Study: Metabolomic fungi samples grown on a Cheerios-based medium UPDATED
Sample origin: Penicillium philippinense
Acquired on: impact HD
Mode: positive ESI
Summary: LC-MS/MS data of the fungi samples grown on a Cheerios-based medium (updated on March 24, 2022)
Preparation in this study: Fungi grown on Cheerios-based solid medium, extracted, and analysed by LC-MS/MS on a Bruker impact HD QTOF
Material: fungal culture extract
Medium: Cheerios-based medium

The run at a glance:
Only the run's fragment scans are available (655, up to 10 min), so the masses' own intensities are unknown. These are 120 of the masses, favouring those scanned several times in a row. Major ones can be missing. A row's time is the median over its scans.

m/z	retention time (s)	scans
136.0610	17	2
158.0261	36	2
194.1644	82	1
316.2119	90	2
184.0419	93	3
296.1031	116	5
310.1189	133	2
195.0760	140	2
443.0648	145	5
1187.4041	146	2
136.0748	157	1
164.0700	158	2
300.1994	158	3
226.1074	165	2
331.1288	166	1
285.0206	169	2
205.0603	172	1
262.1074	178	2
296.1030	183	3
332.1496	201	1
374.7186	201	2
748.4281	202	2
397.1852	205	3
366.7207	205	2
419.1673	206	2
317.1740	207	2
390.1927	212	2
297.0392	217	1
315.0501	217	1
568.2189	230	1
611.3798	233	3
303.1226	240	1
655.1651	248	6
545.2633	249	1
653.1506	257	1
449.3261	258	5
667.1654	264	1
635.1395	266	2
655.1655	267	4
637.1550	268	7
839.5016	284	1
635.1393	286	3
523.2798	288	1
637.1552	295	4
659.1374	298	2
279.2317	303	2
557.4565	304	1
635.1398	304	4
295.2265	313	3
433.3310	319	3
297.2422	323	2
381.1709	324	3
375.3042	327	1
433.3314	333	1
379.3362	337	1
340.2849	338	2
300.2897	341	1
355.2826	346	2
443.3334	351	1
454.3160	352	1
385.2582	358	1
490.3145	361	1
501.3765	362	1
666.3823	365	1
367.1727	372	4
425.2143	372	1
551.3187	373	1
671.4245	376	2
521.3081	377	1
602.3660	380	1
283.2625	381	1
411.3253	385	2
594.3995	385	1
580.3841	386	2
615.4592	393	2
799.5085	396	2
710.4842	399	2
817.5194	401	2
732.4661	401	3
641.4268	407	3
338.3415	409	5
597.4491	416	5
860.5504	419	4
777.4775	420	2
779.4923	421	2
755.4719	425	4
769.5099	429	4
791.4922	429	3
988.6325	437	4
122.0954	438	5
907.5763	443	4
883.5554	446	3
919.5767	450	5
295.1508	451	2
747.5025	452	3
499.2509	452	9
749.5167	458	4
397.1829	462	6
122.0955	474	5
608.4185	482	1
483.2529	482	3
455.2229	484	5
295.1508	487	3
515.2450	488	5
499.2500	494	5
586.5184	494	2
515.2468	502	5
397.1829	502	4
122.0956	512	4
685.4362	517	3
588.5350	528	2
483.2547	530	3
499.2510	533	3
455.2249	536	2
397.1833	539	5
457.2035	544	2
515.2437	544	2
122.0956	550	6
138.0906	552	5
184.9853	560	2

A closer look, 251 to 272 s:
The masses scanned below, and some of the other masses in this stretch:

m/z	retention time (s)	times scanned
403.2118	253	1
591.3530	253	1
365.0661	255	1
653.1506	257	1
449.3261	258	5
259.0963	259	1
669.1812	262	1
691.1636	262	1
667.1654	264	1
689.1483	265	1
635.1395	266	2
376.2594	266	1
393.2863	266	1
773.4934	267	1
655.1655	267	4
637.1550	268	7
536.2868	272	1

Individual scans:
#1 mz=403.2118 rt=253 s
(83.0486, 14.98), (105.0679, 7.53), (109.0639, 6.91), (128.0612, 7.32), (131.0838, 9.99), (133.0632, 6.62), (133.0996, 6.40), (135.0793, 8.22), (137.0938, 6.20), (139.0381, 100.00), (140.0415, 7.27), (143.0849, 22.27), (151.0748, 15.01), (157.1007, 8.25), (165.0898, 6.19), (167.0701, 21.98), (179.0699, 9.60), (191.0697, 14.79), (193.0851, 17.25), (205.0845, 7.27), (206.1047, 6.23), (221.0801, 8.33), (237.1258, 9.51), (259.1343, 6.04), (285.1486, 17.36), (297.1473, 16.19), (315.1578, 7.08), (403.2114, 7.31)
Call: Likely Citreoviridin, COc1cc(=O)oc(C=CC=CC=CC(C)=CC2(C)OC(C)C(C)(O)C2O)c1C or a close isomer (C23H30O6, [M+H]+). Confidence 0.82.
Possible structures for C23H30O6 [M+H]+ (probability):
  Citreoviridin, COc1cc(=O)oc(C=CC=CC=CC(C)=CC2(C)OC(C)C(C)(O)C2O)c1C (0.48)
  Citreoviridin 1b, COc1cc(C=CC=CC=CC(C)=CC2(C)OC(C)C(C)(O)C2O)oc(=O)c1C (0.24)
  other (0.28)
Peak formulas, by exact mass:
  83.0486: C5H7O+
  109.0639: C7H9O+
  131.0838: C10H11+
  133.0632: C9H9O+
  133.0996: C10H13+
  135.0793: C9H11O+
  139.0381: C7H7O3+
  143.0849: C11H11+
  151.0748: C9H11O2+
  157.1007: C12H13+
  165.0898: C10H13O2+
  167.0701: C9H11O3+
  179.0699: C10H11O3+
  191.0697: C11H11O3+
  193.0851: C11H13O3+
  205.0845: C12H13O3+
  221.0801: C12H13O4+
  237.1258: C17H17O+
  297.1473: C19H21O3+
  315.1578: C19H23O4+ (loss of C4H8O2)
  403.2114: C23H31O6+ precursor

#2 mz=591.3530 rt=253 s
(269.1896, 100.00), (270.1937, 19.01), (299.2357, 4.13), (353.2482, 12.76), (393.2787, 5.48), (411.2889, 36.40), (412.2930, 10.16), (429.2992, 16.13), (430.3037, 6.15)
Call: Likely formula C33H50O9 ([M+H]+, ion C33H51O9+). Confidence 0.96. Class: Steroids and steroid derivatives.
Peak formulas, by exact mass:
  269.1896: C19H25O+
  299.2357: C21H31O+
  411.2889: C27H39O3+
  429.2992: C27H41O4+

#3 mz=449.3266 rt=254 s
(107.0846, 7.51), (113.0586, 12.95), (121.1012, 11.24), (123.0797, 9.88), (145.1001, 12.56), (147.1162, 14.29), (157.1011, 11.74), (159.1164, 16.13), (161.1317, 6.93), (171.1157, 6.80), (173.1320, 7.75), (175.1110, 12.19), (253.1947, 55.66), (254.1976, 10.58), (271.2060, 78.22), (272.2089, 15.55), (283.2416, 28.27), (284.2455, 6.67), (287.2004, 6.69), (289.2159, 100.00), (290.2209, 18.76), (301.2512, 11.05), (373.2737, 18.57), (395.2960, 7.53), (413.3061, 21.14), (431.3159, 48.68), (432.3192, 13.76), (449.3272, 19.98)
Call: Likely formula C27H44O5 ([M+H]+, ion C27H45O5+).

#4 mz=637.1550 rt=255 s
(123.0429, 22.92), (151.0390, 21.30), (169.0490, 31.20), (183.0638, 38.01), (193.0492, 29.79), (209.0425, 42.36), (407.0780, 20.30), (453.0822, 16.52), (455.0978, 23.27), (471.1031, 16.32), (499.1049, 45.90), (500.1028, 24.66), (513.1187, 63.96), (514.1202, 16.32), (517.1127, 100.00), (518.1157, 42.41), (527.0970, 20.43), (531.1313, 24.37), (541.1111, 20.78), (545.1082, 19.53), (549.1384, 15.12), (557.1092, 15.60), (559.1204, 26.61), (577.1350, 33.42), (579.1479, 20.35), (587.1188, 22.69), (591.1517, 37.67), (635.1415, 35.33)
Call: Ion formula probably C32H29O14+. Confidence 0.80. Class: Benzopyrans.
Peak formulas, by exact mass:
  151.0390: C8H7O3+
  169.0490: C8H9O4+
  183.0638: C9H11O4+
  193.0492: C10H9O4+
  209.0425: C10H9O5+
  407.0780: C15H19O13+
  471.1031: C27H19O8+
  499.1049: C21H23O14+
  517.1127: C28H21O10+
  527.0970: C29H19O10+
  541.1111: C30H21O10+
  549.1384: C29H25O11+ (loss of C3H4O3)
  559.1204: C30H23O11+ (loss of C2H6O3)
  579.1479: C30H27O12+ (loss of C2H2O2)

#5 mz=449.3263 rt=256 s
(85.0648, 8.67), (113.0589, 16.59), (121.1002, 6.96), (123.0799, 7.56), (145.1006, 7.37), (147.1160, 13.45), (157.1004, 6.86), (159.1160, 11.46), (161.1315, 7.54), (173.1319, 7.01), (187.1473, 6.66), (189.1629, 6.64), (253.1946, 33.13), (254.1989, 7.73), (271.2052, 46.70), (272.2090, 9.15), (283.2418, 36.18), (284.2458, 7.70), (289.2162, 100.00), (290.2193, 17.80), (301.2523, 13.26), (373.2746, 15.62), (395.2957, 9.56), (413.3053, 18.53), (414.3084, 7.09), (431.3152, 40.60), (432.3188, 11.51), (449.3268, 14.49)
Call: Likely formula C27H44O5 ([M+H]+, ion C27H45O5+).

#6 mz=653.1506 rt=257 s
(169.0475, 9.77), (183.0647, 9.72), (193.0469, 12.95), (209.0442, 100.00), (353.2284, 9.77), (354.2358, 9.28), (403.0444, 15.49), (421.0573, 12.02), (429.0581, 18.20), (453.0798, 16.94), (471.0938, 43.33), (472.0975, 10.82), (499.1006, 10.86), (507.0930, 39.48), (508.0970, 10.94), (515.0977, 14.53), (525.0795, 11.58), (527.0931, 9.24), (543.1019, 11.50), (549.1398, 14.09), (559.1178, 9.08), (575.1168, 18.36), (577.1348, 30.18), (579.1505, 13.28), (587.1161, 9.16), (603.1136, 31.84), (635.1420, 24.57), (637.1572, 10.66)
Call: Ion formula probably C32H29O15+. This ion alone may not settle the call.

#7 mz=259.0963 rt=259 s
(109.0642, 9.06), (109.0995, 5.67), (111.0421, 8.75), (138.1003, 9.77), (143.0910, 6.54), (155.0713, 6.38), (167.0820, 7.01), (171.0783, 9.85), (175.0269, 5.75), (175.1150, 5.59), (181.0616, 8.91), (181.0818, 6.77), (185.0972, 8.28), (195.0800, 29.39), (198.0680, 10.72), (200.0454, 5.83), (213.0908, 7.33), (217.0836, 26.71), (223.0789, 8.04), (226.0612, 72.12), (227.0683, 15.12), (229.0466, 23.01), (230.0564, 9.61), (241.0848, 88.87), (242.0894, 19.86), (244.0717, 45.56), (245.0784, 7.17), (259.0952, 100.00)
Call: Likely formula C15H14O4 ([M+H]+, ion C15H15O4+). Confidence 0.92.
Peak formulas, by exact mass:
  109.0642: C7H9O+
  195.0800: C14H11O+ (loss of CH2O2 + H2O)
  213.0908: C14H13O2+ (loss of CH2O2)
  217.0836: C13H13O3+ (loss of C2H2O)
  226.0612: C14H10O3+•
  227.0683: C14H11O3+ (loss of CH4O)
  230.0564: C13H10O4+•
  241.0848: C15H13O3+ (loss of H2O)
  244.0717: C14H12O4+•
  245.0784: C14H13O4+ (loss of CH2)
  259.0952: C15H15O4+ precursor

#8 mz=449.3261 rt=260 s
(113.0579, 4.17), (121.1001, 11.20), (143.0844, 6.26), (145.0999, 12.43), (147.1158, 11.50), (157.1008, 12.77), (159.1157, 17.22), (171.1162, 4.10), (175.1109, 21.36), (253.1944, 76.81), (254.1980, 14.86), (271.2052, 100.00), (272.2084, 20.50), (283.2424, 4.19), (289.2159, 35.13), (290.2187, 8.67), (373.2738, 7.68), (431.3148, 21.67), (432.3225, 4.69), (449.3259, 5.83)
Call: Likely formula C27H44O5 ([M+H]+, ion C27H45O5+). Confidence 0.96. Class: Steroids and steroid derivatives.
Peak formulas, by exact mass:
  121.1001: C9H13+
  143.0844: C11H11+
  145.0999: C11H13+
  147.1158: C11H15+
  157.1008: C12H13+
  159.1157: C12H15+
  171.1162: C13H15+
  175.1109: C12H15O+
  271.2052: C19H27O+
  289.2159: C19H29O2+
  431.3148: C27H43O4+ (loss of H2O)
  449.3259: C27H45O5+ precursor

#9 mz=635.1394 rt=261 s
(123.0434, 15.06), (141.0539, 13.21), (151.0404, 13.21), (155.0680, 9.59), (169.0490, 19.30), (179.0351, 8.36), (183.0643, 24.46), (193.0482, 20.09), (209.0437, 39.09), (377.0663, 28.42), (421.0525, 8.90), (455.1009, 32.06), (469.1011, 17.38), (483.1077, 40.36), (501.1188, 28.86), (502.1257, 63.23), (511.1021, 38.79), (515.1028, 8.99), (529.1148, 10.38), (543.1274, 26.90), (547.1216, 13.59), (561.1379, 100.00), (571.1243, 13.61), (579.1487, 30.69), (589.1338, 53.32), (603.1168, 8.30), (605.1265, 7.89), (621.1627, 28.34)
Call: Composition C32H27O14+; not identified further. Confidence 0.99.
Peak formulas, by exact mass:
  141.0539: C7H9O3+
  169.0490: C8H9O4+
  183.0643: C9H11O4+
  193.0482: C10H9O4+
  209.0437: C10H9O5+
  421.0525: C22H13O9+
  502.1257: C28H22O9+•
  511.1021: C29H19O9+
  543.1274: C30H23O10+ (loss of C2H4O4)
  547.1216: C29H23O11+ (loss of C3H4O3)
  561.1379: C30H25O11+ (loss of C2H2O3)
  579.1487: C30H27O12+ (loss of C2O2)
  589.1338: C31H25O12+ (loss of CH2O2)
  605.1265: C31H25O13+ (loss of CH2O)

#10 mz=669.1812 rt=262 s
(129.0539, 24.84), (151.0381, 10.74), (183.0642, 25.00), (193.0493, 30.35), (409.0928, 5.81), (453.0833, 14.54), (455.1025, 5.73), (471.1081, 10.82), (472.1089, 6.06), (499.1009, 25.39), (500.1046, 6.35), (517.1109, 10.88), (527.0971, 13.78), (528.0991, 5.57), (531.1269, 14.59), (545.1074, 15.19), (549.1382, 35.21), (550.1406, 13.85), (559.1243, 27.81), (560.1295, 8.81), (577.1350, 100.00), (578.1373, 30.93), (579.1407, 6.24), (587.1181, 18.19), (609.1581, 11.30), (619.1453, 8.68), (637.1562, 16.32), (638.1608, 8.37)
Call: Likely formula C33H32O15 ([M+H]+, ion C33H33O15+). Confidence 0.94.
Peak formulas, by exact mass:
  129.0539: C6H9O3+
  151.0381: C8H7O3+
  183.0642: C9H11O4+
  193.0493: C10H9O4+
  453.0833: C16H21O15+
  455.1025: C16H23O15+
  471.1081: C20H23O13+
  517.1109: C28H21O10+
  527.0971: C22H23O15+
  531.1269: C29H23O10+
  549.1382: C29H25O11+
  587.1181: C31H23O12+
  609.1581: C31H29O13+ (loss of C2H4O2)

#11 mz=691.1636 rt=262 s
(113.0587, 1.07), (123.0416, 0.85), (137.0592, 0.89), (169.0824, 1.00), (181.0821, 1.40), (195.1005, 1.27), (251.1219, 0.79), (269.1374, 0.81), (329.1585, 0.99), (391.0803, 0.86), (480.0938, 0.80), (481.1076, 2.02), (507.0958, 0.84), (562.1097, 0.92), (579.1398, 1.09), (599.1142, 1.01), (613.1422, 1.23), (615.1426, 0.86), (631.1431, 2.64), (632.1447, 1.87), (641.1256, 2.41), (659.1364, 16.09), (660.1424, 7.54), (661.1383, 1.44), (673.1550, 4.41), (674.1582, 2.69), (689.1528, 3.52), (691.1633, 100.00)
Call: Appears at about the same time as scan 10, and the two masses fit one molecule, C33H32O15, as [M+H]+ there and [M+Na]+ here. That would make the ion C33H32NaO15+.
Possible structures for C33H32O15 [M+Na]+ (probability):
  Orbiocrellone D, COC(=O)CC(C)C(O)C1(C(=O)OC)CC(=O)c2c(ccc(-c3ccc(O)c(C(=O)c4c(O)cc(C)c(O)c4C(=O)OC)c3O)c2O)O1 (0.07)
  Orbiocrellone E, COC(=O)CC(C)C(O)C1(C(=O)OC)CC(=O)c2c(O)ccc(-c3ccc(O)c(C(=O)c4c(O)cc(C)c(O)c4C(=O)OC)c3O)c2O1 (0.04)
  other (0.89)
Peak formulas, by exact mass:
  113.0587: C6H9O2+
  137.0592: C8H9O2+
  169.0824: C7H14NaO3+
  181.0821: C8H14NaO3+
  195.1005: C11H15O3+
  269.1374: C14H21O5+
  631.1431: C33H27O13+
  632.1447: C31H29NaO13+•
  659.1364: C32H28NaO14+ (loss of CH4O)
  674.1582: C33H31NaO14+•
  691.1633: C33H32NaO15+ precursor

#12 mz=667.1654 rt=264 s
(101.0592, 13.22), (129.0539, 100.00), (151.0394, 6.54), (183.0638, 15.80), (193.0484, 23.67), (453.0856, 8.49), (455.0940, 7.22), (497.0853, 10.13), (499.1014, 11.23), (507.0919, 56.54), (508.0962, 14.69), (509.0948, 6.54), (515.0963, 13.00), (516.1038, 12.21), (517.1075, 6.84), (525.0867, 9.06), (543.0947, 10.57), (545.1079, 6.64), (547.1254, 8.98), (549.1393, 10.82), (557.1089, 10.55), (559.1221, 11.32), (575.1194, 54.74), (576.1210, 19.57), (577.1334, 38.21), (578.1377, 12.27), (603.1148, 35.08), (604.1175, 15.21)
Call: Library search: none. No formula scored well. Fragments with one fitting formula: 129.0539 C6H9O3+, 101.0592 C5H9O2+.

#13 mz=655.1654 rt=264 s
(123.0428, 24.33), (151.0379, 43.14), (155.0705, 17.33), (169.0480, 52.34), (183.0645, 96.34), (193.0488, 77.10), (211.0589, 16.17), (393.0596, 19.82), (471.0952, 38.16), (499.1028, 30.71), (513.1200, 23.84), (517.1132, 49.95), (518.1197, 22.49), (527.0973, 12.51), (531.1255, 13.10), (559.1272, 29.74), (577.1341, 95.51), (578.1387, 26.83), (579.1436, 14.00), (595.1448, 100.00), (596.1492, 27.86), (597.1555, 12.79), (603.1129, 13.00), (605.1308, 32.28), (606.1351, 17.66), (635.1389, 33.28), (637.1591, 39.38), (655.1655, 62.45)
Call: Likely formula C32H30O15 ([M+H]+, ion C32H31O15+). Confidence 0.97. Class: Benzopyrans.
Peak formulas, by exact mass:
  151.0379: C8H7O3+
  169.0480: C8H9O4+
  183.0645: C9H11O4+
  193.0488: C10H9O4+
  211.0589: C10H11O5+
  393.0596: C21H13O8+
  499.1028: C21H23O14+
  513.1200: C22H25O14+
  517.1132: C21H25O15+
  518.1197: C28H22O10+•
  527.0973: C22H23O15+
  531.1255: C29H23O10+
  579.1436: C30H27O12+ (loss of C2H4O3)
  603.1129: C31H23O13+
  606.1351: C31H26O13+•
  655.1655: C32H31O15+ precursor

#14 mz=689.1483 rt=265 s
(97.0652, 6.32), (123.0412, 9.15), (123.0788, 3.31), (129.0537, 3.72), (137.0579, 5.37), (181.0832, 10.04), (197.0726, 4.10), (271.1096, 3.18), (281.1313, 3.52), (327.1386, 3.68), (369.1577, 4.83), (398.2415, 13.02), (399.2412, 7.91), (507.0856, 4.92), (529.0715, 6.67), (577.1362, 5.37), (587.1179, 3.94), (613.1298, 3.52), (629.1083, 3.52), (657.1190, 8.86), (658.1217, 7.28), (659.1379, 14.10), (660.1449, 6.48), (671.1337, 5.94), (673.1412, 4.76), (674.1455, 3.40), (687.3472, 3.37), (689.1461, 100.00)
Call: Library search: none. No formula scored well. Precursor loses H2O to 671.1337, CH4O to 657.1190.

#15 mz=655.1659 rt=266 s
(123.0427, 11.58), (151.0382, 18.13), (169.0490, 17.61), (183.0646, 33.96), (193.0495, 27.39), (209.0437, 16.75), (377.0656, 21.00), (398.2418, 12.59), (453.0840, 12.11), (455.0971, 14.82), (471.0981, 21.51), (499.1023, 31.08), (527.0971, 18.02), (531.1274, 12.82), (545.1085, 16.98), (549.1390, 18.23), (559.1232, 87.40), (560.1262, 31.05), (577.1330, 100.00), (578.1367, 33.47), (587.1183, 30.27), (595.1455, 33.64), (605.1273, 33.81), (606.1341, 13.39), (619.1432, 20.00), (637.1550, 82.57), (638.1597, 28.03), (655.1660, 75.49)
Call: [M+H]+ of C32H30O15; a weak lead is Versixanthone J, COC(=O)C12Oc3c(-c4ccc5c(c4O)C(O)=C4C(=O)CC(CO)C(O)C4(C(=O)OC)O5)ccc(O)c3C(O)=C1C(=O)CC(C)C2O or something close to it. Confidence 0.50. Class: Benzopyrans.
Peak formulas, by exact mass:
  151.0382: C8H7O3+
  169.0490: C8H9O4+
  183.0646: C9H11O4+
  209.0437: C10H9O5+
  453.0840: C16H21O15+
  455.0971: C23H19O10+
  531.1274: C29H23O10+
  549.1390: C29H25O11+
  559.1232: C30H23O11+
  577.1330: C30H25O12+ (loss of C2H6O3)
  605.1273: C31H25O13+
  606.1341: C31H26O13+•
  619.1432: C32H27O13+ (loss of 2 H2O)
  637.1550: C32H29O14+ (loss of H2O)
  655.1660: C32H31O15+ precursor

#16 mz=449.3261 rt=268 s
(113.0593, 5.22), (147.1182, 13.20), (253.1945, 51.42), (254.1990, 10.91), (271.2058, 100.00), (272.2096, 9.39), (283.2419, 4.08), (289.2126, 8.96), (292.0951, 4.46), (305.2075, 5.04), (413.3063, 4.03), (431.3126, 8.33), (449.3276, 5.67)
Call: Ion formula probably C27H45O5+. A better scan would help confirm this.

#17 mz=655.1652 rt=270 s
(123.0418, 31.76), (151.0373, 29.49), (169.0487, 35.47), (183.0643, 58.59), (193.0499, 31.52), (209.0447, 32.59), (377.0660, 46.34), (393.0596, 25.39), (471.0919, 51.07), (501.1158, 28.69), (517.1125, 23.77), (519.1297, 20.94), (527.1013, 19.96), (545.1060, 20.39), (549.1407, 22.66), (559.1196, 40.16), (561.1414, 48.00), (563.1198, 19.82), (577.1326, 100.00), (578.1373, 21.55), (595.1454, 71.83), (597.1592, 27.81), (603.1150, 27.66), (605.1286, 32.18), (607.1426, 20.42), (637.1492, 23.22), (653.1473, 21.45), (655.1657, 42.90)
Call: Likely formula C32H30O15 ([M+H]+, ion C32H31O15+). Confidence 0.97. Class: Benzopyrans.
Peak formulas, by exact mass:
  151.0373: C8H7O3+
  169.0487: C8H9O4+
  183.0643: C9H11O4+
  393.0596: C21H13O8+
  471.0919: C23H19O11+
  501.1158: C28H21O9+
  517.1125: C28H21O10+
  527.1013: C22H23O15+
  545.1060: C29H21O11+
  559.1196: C30H23O11+
  577.1326: C30H25O12+ (loss of C2H6O3)
  597.1592: C30H29O13+ (loss of C2H2O2)
  605.1286: C31H25O13+
  607.1426: C31H27O13+ (loss of CH4O2)
  637.1492: C32H29O14+ (loss of H2O)
  655.1657: C32H31O15+ precursor

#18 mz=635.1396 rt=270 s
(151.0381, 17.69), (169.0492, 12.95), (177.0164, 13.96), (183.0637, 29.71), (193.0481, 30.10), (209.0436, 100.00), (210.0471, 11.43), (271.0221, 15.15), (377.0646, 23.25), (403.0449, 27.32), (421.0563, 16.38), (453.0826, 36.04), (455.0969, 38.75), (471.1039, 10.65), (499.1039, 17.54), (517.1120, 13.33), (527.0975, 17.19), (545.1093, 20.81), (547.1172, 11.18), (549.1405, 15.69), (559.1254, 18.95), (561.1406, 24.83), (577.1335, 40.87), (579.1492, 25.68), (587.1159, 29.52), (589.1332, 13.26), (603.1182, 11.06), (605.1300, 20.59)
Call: Likely formula C32H26O14 ([M+H]+, ion C32H27O14+). A better scan would help confirm this. Confidence 0.91.
Peak formulas, by exact mass:
  151.0381: C8H7O3+
  169.0492: C8H9O4+
  177.0164: C9H5O4+
  183.0637: C9H11O4+
  193.0481: C10H9O4+
  209.0436: C10H9O5+
  377.0646: C21H13O7+
  455.0969: C23H19O10+
  471.1039: C27H19O8+
  517.1120: C28H21O10+
  547.1172: C29H23O11+ (loss of C3H4O3)
  577.1335: C30H25O12+ (loss of C2H2O2)
  579.1492: C30H27O12+ (loss of C2O2)
  587.1159: C31H23O12+ (loss of CH4O2)
  589.1332: C31H25O12+ (loss of CH2O2)

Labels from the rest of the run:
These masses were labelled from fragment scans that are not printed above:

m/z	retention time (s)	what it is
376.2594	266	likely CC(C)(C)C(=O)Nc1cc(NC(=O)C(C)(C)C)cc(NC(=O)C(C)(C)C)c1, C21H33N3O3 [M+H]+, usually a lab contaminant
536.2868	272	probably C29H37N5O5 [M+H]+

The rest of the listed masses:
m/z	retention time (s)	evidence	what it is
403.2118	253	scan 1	likely Citreoviridin or an isomer, C23H30O6 [M+H]+
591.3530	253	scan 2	probably C33H50O9 [M+H]+
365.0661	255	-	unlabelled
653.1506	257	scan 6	tentatively C32H29O15+
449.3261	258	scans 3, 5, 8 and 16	probably C27H44O5 [M+H]+
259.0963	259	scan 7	probably C15H14O4 [M+H]+
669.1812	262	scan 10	probably C33H32O15 [M+H]+
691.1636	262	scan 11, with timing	probably [M+Na]+ of the molecule that gives 669.1812 (C33H32O15)
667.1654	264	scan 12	unlabelled
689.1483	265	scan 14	unlabelled
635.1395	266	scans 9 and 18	probably C32H26O14 [M+H]+
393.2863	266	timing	probably [M+NH4]+ of the molecule that gives 376.2594 (C21H33N3O3), usually a lab contaminant
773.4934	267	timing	probably [2M+Na]+ of the molecule that gives 376.2594 (C21H33N3O3), usually a lab contaminant
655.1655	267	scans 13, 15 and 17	tentatively Versixanthone J or an isomer, C32H30O15 [M+H]+
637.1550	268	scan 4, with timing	probably [M+H-H2O]+ of the molecule that gives 655.1655 (tentatively Versixanthone J or an isomer)

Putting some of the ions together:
- At 262 s, 2 masses probably come from one molecule, C33H32O15: 669.1812 [M+H]+ and 691.1636 [M+Na]+.
- At 266 s, 3 masses probably come from one molecule, likely CC(C)(C)C(=O)Nc1cc(NC(=O)C(C)(C)C)cc(NC(=O)C(C)(C)C)c1 (C21H33N3O3), usually a lab contaminant: 376.2594 [M+H]+, 393.2863 [M+NH4]+ and 773.4934 [2M+Na]+.
- At 267 s, 2 masses probably come from one molecule, tentatively Versixanthone J or an isomer (C32H30O15): 655.1655 [M+H]+ and 637.1550 [M+H-H2O]+.